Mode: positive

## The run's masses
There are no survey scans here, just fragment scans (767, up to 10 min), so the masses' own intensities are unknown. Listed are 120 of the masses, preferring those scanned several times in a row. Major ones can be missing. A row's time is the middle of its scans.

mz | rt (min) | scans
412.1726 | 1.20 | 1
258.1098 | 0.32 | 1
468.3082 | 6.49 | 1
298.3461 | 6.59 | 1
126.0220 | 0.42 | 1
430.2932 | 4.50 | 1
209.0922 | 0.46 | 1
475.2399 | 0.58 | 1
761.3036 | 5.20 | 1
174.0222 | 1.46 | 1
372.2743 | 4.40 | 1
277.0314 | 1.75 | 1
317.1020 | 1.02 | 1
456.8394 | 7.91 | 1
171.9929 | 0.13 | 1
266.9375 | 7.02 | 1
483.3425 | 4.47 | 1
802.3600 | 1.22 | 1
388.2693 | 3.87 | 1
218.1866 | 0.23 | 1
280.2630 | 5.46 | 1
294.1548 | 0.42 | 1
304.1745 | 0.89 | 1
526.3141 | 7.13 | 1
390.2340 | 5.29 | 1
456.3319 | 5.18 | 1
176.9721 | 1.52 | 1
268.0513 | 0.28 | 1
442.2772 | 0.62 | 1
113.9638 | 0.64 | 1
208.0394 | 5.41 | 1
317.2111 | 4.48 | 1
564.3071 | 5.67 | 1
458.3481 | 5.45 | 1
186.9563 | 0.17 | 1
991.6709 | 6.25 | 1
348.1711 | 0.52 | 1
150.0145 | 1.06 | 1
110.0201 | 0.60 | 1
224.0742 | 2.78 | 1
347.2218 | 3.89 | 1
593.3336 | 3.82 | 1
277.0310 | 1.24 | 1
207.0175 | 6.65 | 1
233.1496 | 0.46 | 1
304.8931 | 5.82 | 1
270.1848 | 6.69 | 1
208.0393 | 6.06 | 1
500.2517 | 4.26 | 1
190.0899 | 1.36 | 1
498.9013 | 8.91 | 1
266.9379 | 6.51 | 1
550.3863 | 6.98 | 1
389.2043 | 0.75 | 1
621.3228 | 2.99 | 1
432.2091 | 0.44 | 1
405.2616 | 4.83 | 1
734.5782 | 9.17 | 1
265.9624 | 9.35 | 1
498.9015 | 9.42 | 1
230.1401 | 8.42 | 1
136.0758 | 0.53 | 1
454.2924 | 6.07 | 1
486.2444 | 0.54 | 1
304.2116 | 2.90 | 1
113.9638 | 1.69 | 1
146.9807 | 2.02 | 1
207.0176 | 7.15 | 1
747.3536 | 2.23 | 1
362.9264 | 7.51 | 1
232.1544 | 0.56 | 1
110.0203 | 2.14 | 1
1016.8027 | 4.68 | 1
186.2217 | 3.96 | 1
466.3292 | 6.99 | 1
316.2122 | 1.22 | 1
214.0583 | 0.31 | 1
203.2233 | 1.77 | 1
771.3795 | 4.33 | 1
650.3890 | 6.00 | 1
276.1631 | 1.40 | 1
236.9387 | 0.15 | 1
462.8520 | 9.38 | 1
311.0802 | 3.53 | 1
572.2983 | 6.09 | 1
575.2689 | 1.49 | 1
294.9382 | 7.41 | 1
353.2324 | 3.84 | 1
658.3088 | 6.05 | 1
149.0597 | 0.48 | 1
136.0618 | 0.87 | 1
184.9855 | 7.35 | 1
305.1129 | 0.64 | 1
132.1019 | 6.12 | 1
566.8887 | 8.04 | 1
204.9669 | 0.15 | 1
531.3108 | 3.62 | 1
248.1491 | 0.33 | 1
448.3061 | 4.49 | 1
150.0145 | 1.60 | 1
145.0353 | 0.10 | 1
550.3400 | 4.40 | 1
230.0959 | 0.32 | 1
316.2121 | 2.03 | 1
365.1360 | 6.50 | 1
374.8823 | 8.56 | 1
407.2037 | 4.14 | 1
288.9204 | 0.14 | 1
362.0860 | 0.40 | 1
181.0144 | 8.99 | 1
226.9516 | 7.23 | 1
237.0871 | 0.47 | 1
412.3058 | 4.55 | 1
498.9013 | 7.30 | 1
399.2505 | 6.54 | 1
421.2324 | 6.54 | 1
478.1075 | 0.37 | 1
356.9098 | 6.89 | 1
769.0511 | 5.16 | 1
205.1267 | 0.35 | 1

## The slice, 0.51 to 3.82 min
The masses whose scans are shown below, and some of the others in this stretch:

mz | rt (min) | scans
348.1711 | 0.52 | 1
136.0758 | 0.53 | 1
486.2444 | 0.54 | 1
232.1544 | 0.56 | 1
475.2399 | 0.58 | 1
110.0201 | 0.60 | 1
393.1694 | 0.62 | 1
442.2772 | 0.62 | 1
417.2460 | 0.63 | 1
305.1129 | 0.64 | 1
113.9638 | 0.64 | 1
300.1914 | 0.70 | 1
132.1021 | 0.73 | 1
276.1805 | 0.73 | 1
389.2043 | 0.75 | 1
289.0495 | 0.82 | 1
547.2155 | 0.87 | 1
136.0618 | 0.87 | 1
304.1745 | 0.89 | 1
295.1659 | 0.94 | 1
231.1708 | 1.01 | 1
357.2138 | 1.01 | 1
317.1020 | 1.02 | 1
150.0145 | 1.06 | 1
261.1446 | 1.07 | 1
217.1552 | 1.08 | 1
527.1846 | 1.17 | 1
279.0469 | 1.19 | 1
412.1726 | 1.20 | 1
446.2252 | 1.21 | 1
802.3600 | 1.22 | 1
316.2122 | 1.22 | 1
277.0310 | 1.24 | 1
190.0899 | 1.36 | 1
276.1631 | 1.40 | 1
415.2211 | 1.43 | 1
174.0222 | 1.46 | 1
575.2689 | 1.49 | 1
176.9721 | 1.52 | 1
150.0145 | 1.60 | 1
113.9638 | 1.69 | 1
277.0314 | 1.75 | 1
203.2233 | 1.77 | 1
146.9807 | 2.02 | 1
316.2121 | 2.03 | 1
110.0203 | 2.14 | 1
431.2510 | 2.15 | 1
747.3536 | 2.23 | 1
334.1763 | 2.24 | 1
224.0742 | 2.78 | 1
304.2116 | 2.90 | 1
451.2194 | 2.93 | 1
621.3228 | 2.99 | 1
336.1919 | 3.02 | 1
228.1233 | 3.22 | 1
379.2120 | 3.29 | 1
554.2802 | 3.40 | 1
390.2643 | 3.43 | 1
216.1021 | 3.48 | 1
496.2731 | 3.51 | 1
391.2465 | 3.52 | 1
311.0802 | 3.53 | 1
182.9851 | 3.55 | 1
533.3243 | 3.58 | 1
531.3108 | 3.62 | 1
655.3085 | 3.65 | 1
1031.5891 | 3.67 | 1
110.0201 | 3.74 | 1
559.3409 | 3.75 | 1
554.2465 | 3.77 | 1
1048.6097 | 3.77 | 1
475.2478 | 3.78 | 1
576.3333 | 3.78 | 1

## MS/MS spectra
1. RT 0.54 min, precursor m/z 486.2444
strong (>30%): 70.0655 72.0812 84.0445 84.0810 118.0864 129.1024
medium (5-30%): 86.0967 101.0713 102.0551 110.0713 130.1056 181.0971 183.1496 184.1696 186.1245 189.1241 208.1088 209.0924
Fragments with one fitting formula: 129.1024 C6H13N2O+, 118.0864 C5H12NO2+, 110.0713 C5H8N3+, 102.0551 C4H8NO2+, 101.0713 C4H9N2O+, 86.0967 C5H12N+, 84.0810 C5H10N+, 84.0445 C4H6NO+, 72.0812 C4H10N+, 70.0655 C4H8N+. Tentative formulas, best first: C22H36N3O9+, score 0.48. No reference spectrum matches.

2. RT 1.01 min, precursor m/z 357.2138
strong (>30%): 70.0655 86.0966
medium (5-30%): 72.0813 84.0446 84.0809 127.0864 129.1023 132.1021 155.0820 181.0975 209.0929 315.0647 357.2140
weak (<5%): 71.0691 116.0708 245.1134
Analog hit: PyroGlu-Pro-Lys | NCCCCC(NC(=O)C1CCCN1C(=O)C1CCC(=O)N1)C(=O)O | [M+H]+ | delta +2.0157 | +H2. Formula C16H28N4O5, [M+H]+. The link is tentative.
Fragment ions:
  357.2140 C16H29N4O5+ (precursor)
  209.0929 C10H13N2O3+
  181.0975 C9H13N2O2+
  132.1021 C6H14NO2+
  129.1023 C6H13N2O+
  86.0966 C5H12N+
  84.0809 C5H10N+
  84.0446 C4H6NO+
  72.0813 C4H10N+
  70.0655 C4H8N+

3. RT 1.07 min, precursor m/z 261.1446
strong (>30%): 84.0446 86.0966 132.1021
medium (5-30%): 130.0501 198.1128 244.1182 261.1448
[M+H]+, C11H20N2O5, CC(C)CC(NC(=O)CCC(N)C(=O)O)C(=O)O, gamma-Glutamylleucine [level 2] No standard was run, so an isomer is possible. Compound class: Carboxylic acids and derivatives.
Fragment ions:
  261.1448 C11H21N2O5+ (precursor)
  244.1182 C11H18NO5+
  198.1128 C10H16NO3+
  132.1021 C6H14NO2+
  130.0501 C5H8NO3+
  86.0966 C5H12N+
  84.0446 C4H6NO+

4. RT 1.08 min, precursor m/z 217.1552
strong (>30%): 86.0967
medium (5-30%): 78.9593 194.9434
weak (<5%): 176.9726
Ion C10H21N2O3+, likely [M+H]+ of C10H20N2O3; structure open. Class: Carboxylic acids and derivatives.
Fragment ions:
  86.0967 C5H12N+

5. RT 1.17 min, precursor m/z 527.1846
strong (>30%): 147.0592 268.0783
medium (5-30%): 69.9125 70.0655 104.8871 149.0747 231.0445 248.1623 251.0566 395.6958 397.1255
Ion C19H35N4O9S2+, likely [M+H]+ of C19H34N4O9S2; structure open. Class: Carboxylic acids and derivatives.
Fragment ions:
  397.1255 C18H25N2O4S2+
  149.0747 C5H13N2OS+
  147.0592 C5H11N2OS+
  70.0655 C4H8N+
Chance of each structure for C19H34N4O9S2 [M+H]+:
  CC(C)(CO)C(O)C(=O)NCCC(=O)NCCSSCC(NC(=O)CCC(N)C(=O)O)C(=O)O (in silico), p=21%
  none of these, p=79%

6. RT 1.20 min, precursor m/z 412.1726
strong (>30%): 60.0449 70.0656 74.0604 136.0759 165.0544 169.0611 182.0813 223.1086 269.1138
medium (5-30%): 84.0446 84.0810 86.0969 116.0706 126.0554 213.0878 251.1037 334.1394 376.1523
Ion C18H26N3O8+, likely [M+H]+ of C18H25N3O8; structure open. Class: Polypeptides.
Fragment ions:
  334.1394 C16H20N3O5+
  269.1138 C12H17N2O5+
  251.1037 C12H15N2O4+
  223.1086 C11H15N2O3+
  213.0878 C9H13N2O4+
  182.0813 C9H12NO3+
  169.0611 C7H9N2O3+
  165.0544 C9H9O3+
  136.0759 C8H10NO+
  126.0554 C6H8NO2+
  116.0706 C5H10NO2+
  86.0969 C5H12N+
  84.0810 C5H10N+
  84.0446 C4H6NO+
  74.0604 C3H8NO+
  70.0656 C4H8N+
  60.0449 C2H6NO+

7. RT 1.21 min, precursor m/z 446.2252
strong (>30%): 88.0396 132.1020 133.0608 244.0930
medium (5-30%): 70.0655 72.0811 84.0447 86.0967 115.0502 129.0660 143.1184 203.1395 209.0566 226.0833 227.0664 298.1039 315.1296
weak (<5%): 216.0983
Ion C18H32N5O8+, likely [M+H]+ of C18H31N5O8; structure open.
Fragment ions:
  315.1296 C12H19N4O6+
  298.1039 C12H16N3O6+
  244.0930 C9H14N3O5+
  227.0664 C9H11N2O5+
  226.0833 C9H12N3O4+
  216.0983 C8H14N3O4+
  209.0566 C9H9N2O4+
  203.1395 C9H19N2O3+
  143.1184 C7H15N2O+
  133.0608 C4H9N2O3+
  132.1020 C6H14NO2+
  129.0660 C5H9N2O2+
  115.0502 C4H7N2O2+
  88.0396 C3H6NO2+
  86.0967 C5H12N+
  84.0447 C4H6NO+
  72.0811 C4H10N+
  70.0655 C4H8N+
Chance of each structure for C18H31N5O8 [M+H]+:
  CC(C)CC(NC(=O)C(C)NC(=O)C(CCC(N)=O)NC(=O)C(N)CC(=O)O)C(=O)O (in silico), p=11%
  CCC(C)C(NC(=O)C(C)NC(=O)C(CCC(N)=O)NC(=O)C(N)CC(=O)O)C(=O)O (in silico), p=4%
  none of these, p=85%

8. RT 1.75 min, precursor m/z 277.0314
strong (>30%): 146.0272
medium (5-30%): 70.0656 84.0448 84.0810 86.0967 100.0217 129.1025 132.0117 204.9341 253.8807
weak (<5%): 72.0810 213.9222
Ion C9H13N2O4S2+, likely [M+H]+ of C9H12N2O4S2; structure open. Class: Carboxylic acids and derivatives.
Fragment ions:
  146.0272 C5H8NO2S+
  132.0117 C4H6NO2S+
  129.1025 C6H13N2O+
  100.0217 C4H6NS+
  84.0810 C5H10N+
  84.0448 C4H6NO+
  72.0810 C4H10N+
  70.0656 C4H8N+
Chance of each structure for C9H12N2O4S2 [M+H]+:
  O=C(O)C1CSC(CC2NC(C(=O)O)CS2)=N1 (in silico), p=7%
  O=C(O)C1CSC(N2CCC(=S)C2C(=O)O)N1, p=3%
  none of these, p=90%

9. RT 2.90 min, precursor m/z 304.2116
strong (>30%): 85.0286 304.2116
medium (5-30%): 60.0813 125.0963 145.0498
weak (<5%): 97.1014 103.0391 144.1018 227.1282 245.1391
Lipid: CAR 8:0;O (C15H29NO5, [M+H]+).
Fragment ions:
  304.2116 C15H30NO5+ (precursor)
  245.1391 C12H21O5+
  227.1282 C12H19O4+
  145.0498 C6H9O4+
  144.1018 C7H14NO2+
  125.0963 C8H13O+
  103.0391 C4H7O3+
  97.1014 C7H13+
  85.0286 C4H5O2+
  60.0813 C3H10N+

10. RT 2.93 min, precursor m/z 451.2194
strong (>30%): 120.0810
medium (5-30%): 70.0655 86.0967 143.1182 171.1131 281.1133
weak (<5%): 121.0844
Ion C21H31N4O7+, likely [M+H]+ of C21H30N4O7; structure open. Class: Polypeptides.
Fragment ions:
  281.1133 C13H17N2O5+
  171.1131 C8H15N2O2+
  143.1182 C7H15N2O+
  120.0810 C8H10N+
  86.0967 C5H12N+
  70.0655 C4H8N+

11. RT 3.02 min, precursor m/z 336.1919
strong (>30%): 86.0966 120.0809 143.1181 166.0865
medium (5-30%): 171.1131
Ion C17H26N3O4+, likely [M+H]+ of C17H25N3O4; structure open.
Fragment ions:
  171.1131 C8H15N2O2+
  166.0865 C9H12NO2+
  143.1181 C7H15N2O+
  120.0809 C8H10N+
  86.0966 C5H12N+
Chance of each structure for C17H25N3O4 [M+H]+:
  Gly-Leu-Phe, CC(C)CC(NC(=O)CN)C(=O)NC(Cc1ccccc1)C(=O)O, p=20%
  Leu-Gly-Phe, CC(C)CC(N)C(=O)NCC(=O)NC(Cc1ccccc1)C(=O)O, p=5%
  Val-Ala-Phe, CC(NC(=O)C(N)C(C)C)C(=O)NC(Cc1ccccc1)C(=O)O, p=4%
  none of these, p=71%

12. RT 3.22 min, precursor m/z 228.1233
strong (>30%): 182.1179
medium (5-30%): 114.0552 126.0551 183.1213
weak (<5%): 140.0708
Ion C11H18NO4+, likely [M+H]+ of C11H17NO4; structure open. Class: Carboxylic acids and derivatives.
Fragment ions:
  182.1179 C10H16NO2+
  140.0708 C7H10NO2+
  126.0551 C6H8NO2+
  114.0552 C5H8NO2+
Chance of each structure for C11H17NO4 [M+H]+:
  2-(2,6-dioxopiperidin-1-yl)-4-methylpentanoic acid, CC(C)CC(C(=O)O)N1C(=O)CCCC1=O, p=15%
  2-(2,6-dioxopiperidin-1-yl)-3-methylpentanoic acid, CCC(C)C(C(=O)O)N1C(=O)CCCC1=O, p=14%
  2-(2,6-dioxopiperidin-1-yl)hexanoic acid, CCCCC(C(=O)O)N1C(=O)CCCC1=O, p=8%
  none of these, p=63%

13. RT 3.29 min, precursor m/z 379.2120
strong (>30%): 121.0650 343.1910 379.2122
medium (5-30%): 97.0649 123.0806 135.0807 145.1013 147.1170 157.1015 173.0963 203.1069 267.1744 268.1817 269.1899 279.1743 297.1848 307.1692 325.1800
Ion C21H31O6+, likely [M+H]+ of C21H30O6; structure open. Class: Steroids and steroid derivatives.
Fragment ions:
  379.2122 C21H31O6+ (precursor)
  343.1910 C21H27O4+
  325.1800 C21H25O3+
  307.1692 C21H23O2+
  297.1848 C20H25O2+
  279.1743 C20H23O+
  269.1899 C19H25O+
  268.1817 C19H24O+•
  267.1744 C19H23O+
  203.1069 C13H15O2+
  173.0963 C12H13O+
  157.1015 C12H13+
  147.1170 C11H15+
  145.1013 C11H13+
  135.0807 C9H11O+
  123.0806 C8H11O+
  121.0650 C8H9O+
  97.0649 C6H9O+
Chance of each structure for C21H30O6 [M+H]+:
  CC12CCC(=O)C=C1CCC1C2C(O)CC2(C)C1CCC2(O)C(=O)C(O)O, p=15%
  18-hydroxycortisol, CC12CCC(=O)C=C1CCC1C2C(O)CC2(CO)C1CCC2(O)C(=O)CO, p=8%
  CC12CCC(=O)C=C1CC(O)C1C2C(O)CC2(C)C1CCC2(O)C(=O)CO, p=5%
  CC12CCC(=O)C=C1CCC1C2C(O)CC23COC(O)(CO)C2(O)CCC13, p=5%
  CC12CCC(=O)C=C1CCC1C2C(O)CC2(C)C(O)(C(=O)CO)CCC12O, p=4%
  none of these, p=63%

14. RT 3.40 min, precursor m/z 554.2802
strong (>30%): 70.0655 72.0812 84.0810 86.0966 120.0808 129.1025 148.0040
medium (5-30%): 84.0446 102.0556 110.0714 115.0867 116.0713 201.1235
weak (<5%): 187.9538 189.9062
Fragments with one fitting formula: 129.1025 C6H13N2O+, 120.0808 C8H10N+, 116.0713 C5H10NO2+, 115.0867 C5H11N2O+, 110.0714 C5H8N3+, 102.0556 C4H8NO2+, 86.0966 C5H12N+, 84.0810 C5H10N+, 84.0446 C4H6NO+, 72.0812 C4H10N+, 70.0655 C4H8N+. Formula: undetermined. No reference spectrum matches.

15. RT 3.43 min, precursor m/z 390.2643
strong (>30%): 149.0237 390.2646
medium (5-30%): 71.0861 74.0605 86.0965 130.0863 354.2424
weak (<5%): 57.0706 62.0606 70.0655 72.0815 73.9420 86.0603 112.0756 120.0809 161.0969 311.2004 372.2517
The ion is C23H36NO4+. Class: Steroids and steroid derivatives.
Fragment ions:
  390.2646 C23H36NO4+ (precursor)
  354.2424 C23H32NO2+
  311.2004 C21H27O2+
  161.0969 C11H13O+
  149.0237 C8H5O3+
  130.0863 C6H12NO2+
  120.0809 C8H10N+
  112.0756 C6H10NO+
  86.0965 C5H12N+
  86.0603 C4H8NO+
  74.0605 C3H8NO+
  72.0815 C4H10N+
  71.0861 C5H11+
  70.0655 C4H8N+
  62.0606 C2H8NO+
  57.0706 C4H9+

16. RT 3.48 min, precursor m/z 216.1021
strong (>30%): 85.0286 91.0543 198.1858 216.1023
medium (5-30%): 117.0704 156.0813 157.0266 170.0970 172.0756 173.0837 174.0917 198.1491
The ion is C13H14NO2+.
Fragment ions:
  216.1023 C13H14NO2+ (precursor)
  174.0917 C11H12NO+
  173.0837 C11H11NO+•
  172.0756 C11H10NO+
  170.0970 C12H12N+
  156.0813 C11H10N+
  117.0704 C9H9+
  91.0543 C7H7+
  85.0286 C4H5O2+

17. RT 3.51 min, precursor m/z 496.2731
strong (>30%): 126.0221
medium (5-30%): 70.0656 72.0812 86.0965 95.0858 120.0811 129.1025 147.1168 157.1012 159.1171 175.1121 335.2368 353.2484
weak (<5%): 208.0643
Ion C26H42NO6S+, likely [M+H]+ of C26H41NO6S; structure open. Class: Steroids and steroid derivatives.
Fragment ions:
  353.2484 C24H33O2+
  335.2368 C24H31O+
  208.0643 C7H14NO4S+
  175.1121 C12H15O+
  159.1171 C12H15+
  157.1012 C12H13+
  147.1168 C11H15+
  126.0221 C2H8NO3S+
  120.0811 C8H10N+
  95.0858 C7H11+
  86.0965 C5H12N+
  72.0812 C4H10N+
  70.0656 C4H8N+

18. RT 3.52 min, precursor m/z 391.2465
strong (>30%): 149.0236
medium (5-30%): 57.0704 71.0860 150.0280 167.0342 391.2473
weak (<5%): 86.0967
Best ion formula, uncertain: C21H36NaO5+. This scan alone may not settle the call.
Fragment ions:
  391.2473 C21H36NaO5+ (precursor)
  167.0342 C8H7O4+
  149.0236 C8H5O3+
  71.0860 C5H11+
  57.0704 C4H9+

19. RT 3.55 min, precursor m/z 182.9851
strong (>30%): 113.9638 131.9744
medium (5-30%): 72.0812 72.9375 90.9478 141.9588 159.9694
Likely inorganic or metal-containing ion.

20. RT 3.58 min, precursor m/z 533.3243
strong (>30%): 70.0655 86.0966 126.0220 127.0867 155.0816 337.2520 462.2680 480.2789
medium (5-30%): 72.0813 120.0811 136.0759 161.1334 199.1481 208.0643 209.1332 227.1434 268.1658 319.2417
Ion C26H49N2O7S+, likely [M+NH4]+ of C26H45NO7S; structure open. Class: Steroids and steroid derivatives.
Fragment ions:
  480.2789 C26H42NO5S+
  462.2680 C26H40NO4S+
  227.1434 C16H19O+
  209.1332 C16H17+
  208.0643 C7H14NO4S+
  199.1481 C15H19+
  161.1334 C12H17+
  155.0816 C7H11N2O2+
  136.0759 C8H10NO+
  127.0867 C6H11N2O+
  126.0220 C2H8NO3S+
  120.0811 C8H10N+
  86.0966 C5H12N+
  72.0813 C4H10N+
  70.0655 C4H8N+
Chance of each structure for C26H45NO7S [M+NH4]+:
  CC(CCC(=O)NCCS(=O)(=O)O)C1CCC2C3(O)CCC4CC(O)CCC4(C)C3CC(O)C12C, p=7%
  taurohyocholic acid, CC(CCC(=O)NCCS(=O)(=O)O)C1CCC2C3C(O)C(O)C4CC(O)CCC4(C)C3CCC12C, p=3%
  none of these, p=90%

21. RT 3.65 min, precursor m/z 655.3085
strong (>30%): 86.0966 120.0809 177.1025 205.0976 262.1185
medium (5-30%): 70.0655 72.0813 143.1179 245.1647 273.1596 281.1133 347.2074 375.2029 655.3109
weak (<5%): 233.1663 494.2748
Tentatively CC(C)CC(NC(=O)CNC(=O)C(Cc1ccccc1)NC(=O)CN)C(=O)NC(Cc1ccccc1)C(=O)NC(CC(=O)O)C(=O)O or a related isomer (C32H42N6O9, [M+H]+). Class: Polypeptides.
Fragment ions:
  655.3109 C32H43N6O9+ (precursor)
  281.1133 C13H17N2O5+
  273.1596 C16H21N2O2+
  262.1185 C13H16N3O3+
  245.1647 C15H21N2O+
  205.0976 C11H13N2O2+
  177.1025 C10H13N2O+
  143.1179 C7H15N2O+
  120.0809 C8H10N+
  86.0966 C5H12N+
  72.0813 C4H10N+
  70.0655 C4H8N+
Chance of each structure for C32H42N6O9 [M+H]+:
  CC(C)CC(NC(=O)CNC(=O)C(Cc1ccccc1)NC(=O)CN)C(=O)NC(Cc1ccccc1)C(=O)NC(CC(=O)O)C(=O)O, p=35%
  CCC(C)C(NC(=O)CNC(=O)C(Cc1ccccc1)NC(=O)CN)C(=O)NC(Cc1ccccc1)C(=O)NC(CC(=O)O)C(=O)O (in silico), p=3%
  none of these, p=62%

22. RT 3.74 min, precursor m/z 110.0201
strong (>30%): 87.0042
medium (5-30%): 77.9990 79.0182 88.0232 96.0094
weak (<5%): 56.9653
Likely inorganic or metal-containing ion.

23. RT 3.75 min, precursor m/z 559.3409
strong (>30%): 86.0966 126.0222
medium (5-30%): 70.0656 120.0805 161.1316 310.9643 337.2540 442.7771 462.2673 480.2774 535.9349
Best ion formula, uncertain: C28H51N2O7S+. This scan alone may not settle the call.
Fragment ions:
  480.2774 C26H42NO5S+
  462.2673 C26H40NO4S+
  126.0222 C2H8NO3S+
  120.0805 C8H10N+
  86.0966 C5H12N+
  70.0656 C4H8N+

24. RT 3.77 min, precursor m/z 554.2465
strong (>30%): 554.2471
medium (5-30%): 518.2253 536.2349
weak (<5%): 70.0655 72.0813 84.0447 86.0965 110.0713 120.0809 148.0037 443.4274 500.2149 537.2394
Precursor loses 2 H2O to 518.2253, 3 H2O to 500.2149. Fragments with one fitting formula: 120.0809 C8H10N+, 86.0965 C5H12N+, 70.0655 C4H8N+. Formula: undetermined. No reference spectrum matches.

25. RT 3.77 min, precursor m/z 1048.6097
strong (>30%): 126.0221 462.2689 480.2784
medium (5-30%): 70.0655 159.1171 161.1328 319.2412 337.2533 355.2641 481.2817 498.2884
Fragments with one fitting formula: 161.1328 C12H17+, 159.1171 C12H15+, 70.0655 C4H8N+. Formula: undetermined. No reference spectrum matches.

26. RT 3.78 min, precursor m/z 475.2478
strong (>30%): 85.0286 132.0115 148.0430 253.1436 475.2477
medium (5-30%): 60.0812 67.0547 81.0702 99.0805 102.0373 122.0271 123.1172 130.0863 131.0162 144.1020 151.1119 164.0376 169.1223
Ion C22H39N2O7S+, likely [M+H]+ of C22H38N2O7S; structure open. This scan alone may not settle the call.
Fragment ions:
  475.2477 C22H39N2O7S+ (precursor)
  253.1436 C14H21O4+
  169.1223 C10H17O2+
  164.0376 C5H10NO3S+
  151.1119 C10H15O+
  148.0430 C5H10NO2S+
  144.1020 C7H14NO2+
  132.0115 C4H6NO2S+
  131.0162 C5H7O2S+
  130.0863 C6H12NO2+
  123.1172 C9H15+
  122.0271 C3H8NO2S+
  102.0373 C4H8NS+
  99.0805 C6H11O+
  85.0286 C4H5O2+
  81.0702 C6H9+
  67.0547 C5H7+
  60.0812 C3H10N+
Chance of each structure for C22H38N2O7S [M+H]+:
  CCCCCC=CC(CC(=O)OC(CC(=O)[O-])C[N+](C)(C)C)SCC(NC(C)=O)C(=O)O (in silico), p=11%
  none of these, p=89%

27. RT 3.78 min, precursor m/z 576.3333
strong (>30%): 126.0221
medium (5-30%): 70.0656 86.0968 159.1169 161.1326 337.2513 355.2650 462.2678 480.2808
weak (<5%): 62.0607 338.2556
Fragments with one fitting formula: 161.1326 C12H17+, 159.1169 C12H15+, 86.0968 C5H12N+, 70.0656 C4H8N+. Formula: undetermined. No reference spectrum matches.

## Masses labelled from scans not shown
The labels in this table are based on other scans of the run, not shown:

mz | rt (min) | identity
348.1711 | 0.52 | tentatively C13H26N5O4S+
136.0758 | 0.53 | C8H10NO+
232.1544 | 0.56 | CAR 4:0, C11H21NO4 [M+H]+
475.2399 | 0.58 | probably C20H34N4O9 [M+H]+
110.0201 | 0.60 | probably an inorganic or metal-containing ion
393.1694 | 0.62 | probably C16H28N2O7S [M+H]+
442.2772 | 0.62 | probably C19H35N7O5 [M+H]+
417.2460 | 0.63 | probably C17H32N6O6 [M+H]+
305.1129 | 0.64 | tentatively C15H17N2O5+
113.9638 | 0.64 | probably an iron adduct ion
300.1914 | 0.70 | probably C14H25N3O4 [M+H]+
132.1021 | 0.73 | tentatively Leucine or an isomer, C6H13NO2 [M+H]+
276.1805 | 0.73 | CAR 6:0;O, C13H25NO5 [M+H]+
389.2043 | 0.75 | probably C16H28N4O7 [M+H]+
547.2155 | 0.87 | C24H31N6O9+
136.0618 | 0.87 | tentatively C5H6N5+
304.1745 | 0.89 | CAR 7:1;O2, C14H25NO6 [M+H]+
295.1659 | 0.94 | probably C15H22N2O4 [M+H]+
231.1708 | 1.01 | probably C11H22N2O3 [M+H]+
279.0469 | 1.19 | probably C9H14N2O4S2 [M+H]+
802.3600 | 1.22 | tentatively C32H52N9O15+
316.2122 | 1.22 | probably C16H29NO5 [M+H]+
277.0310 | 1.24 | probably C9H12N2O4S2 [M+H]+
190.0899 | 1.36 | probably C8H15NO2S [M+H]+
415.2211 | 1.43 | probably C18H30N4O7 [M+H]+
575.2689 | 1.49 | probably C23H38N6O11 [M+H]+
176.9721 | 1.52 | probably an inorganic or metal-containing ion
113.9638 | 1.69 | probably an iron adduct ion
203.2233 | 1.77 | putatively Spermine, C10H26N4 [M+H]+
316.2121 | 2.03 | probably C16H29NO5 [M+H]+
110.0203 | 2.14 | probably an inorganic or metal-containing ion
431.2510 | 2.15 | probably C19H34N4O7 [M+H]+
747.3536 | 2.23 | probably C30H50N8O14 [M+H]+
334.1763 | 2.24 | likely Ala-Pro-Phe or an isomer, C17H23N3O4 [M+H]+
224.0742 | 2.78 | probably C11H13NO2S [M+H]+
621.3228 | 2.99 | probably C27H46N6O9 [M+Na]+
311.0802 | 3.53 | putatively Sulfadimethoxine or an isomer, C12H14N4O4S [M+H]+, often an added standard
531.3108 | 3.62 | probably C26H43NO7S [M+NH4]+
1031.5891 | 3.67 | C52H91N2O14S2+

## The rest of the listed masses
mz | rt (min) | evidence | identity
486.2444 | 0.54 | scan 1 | unassigned
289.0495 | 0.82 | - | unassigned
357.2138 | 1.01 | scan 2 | probably C16H28N4O5 [M+H]+
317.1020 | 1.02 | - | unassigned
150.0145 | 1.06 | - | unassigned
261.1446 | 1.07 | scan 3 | putatively gamma-Glutamylleucine or an isomer, C11H20N2O5 [M+H]+
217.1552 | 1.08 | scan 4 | probably C10H20N2O3 [M+H]+
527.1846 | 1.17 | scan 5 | probably C19H34N4O9S2 [M+H]+
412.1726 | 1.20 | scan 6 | probably C18H25N3O8 [M+H]+
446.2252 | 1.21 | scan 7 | probably C18H31N5O8 [M+H]+
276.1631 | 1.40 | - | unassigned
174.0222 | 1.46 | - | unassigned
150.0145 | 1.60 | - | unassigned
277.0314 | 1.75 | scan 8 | probably C9H12N2O4S2 [M+H]+
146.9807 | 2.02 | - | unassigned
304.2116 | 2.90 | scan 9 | CAR 8:0;O, C15H29NO5 [M+H]+
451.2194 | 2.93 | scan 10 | probably C21H30N4O7 [M+H]+
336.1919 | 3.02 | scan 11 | probably C17H25N3O4 [M+H]+
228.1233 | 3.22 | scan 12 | probably C11H17NO4 [M+H]+
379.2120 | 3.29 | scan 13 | probably C21H30O6 [M+H]+
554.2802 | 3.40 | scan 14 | unassigned
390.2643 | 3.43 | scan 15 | C23H36NO4+
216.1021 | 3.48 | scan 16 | C13H14NO2+
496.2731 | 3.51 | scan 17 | probably C26H41NO6S [M+H]+
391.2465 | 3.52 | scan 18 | tentatively C21H36NaO5+
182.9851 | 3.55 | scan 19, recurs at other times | probably an inorganic or metal-containing ion (perhaps background, or a peak's tail)
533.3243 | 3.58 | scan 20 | probably C26H45NO7S [M+NH4]+
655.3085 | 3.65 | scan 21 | tentatively CC(C)CC(NC(=O)CNC(=O)C(Cc1ccccc1)NC(=O)CN)C(=O)NC(Cc1ccccc1)C(=O)NC(CC(=O)O)C(=O)O or an isomer, C32H42N6O9 [M+H]+
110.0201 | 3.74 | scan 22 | probably an inorganic or metal-containing ion
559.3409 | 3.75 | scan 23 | tentatively C28H51N2O7S+
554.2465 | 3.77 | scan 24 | unassigned
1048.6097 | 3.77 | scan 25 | unassigned
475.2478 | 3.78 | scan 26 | probably C22H38N2O7S [M+H]+
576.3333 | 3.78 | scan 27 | unassigned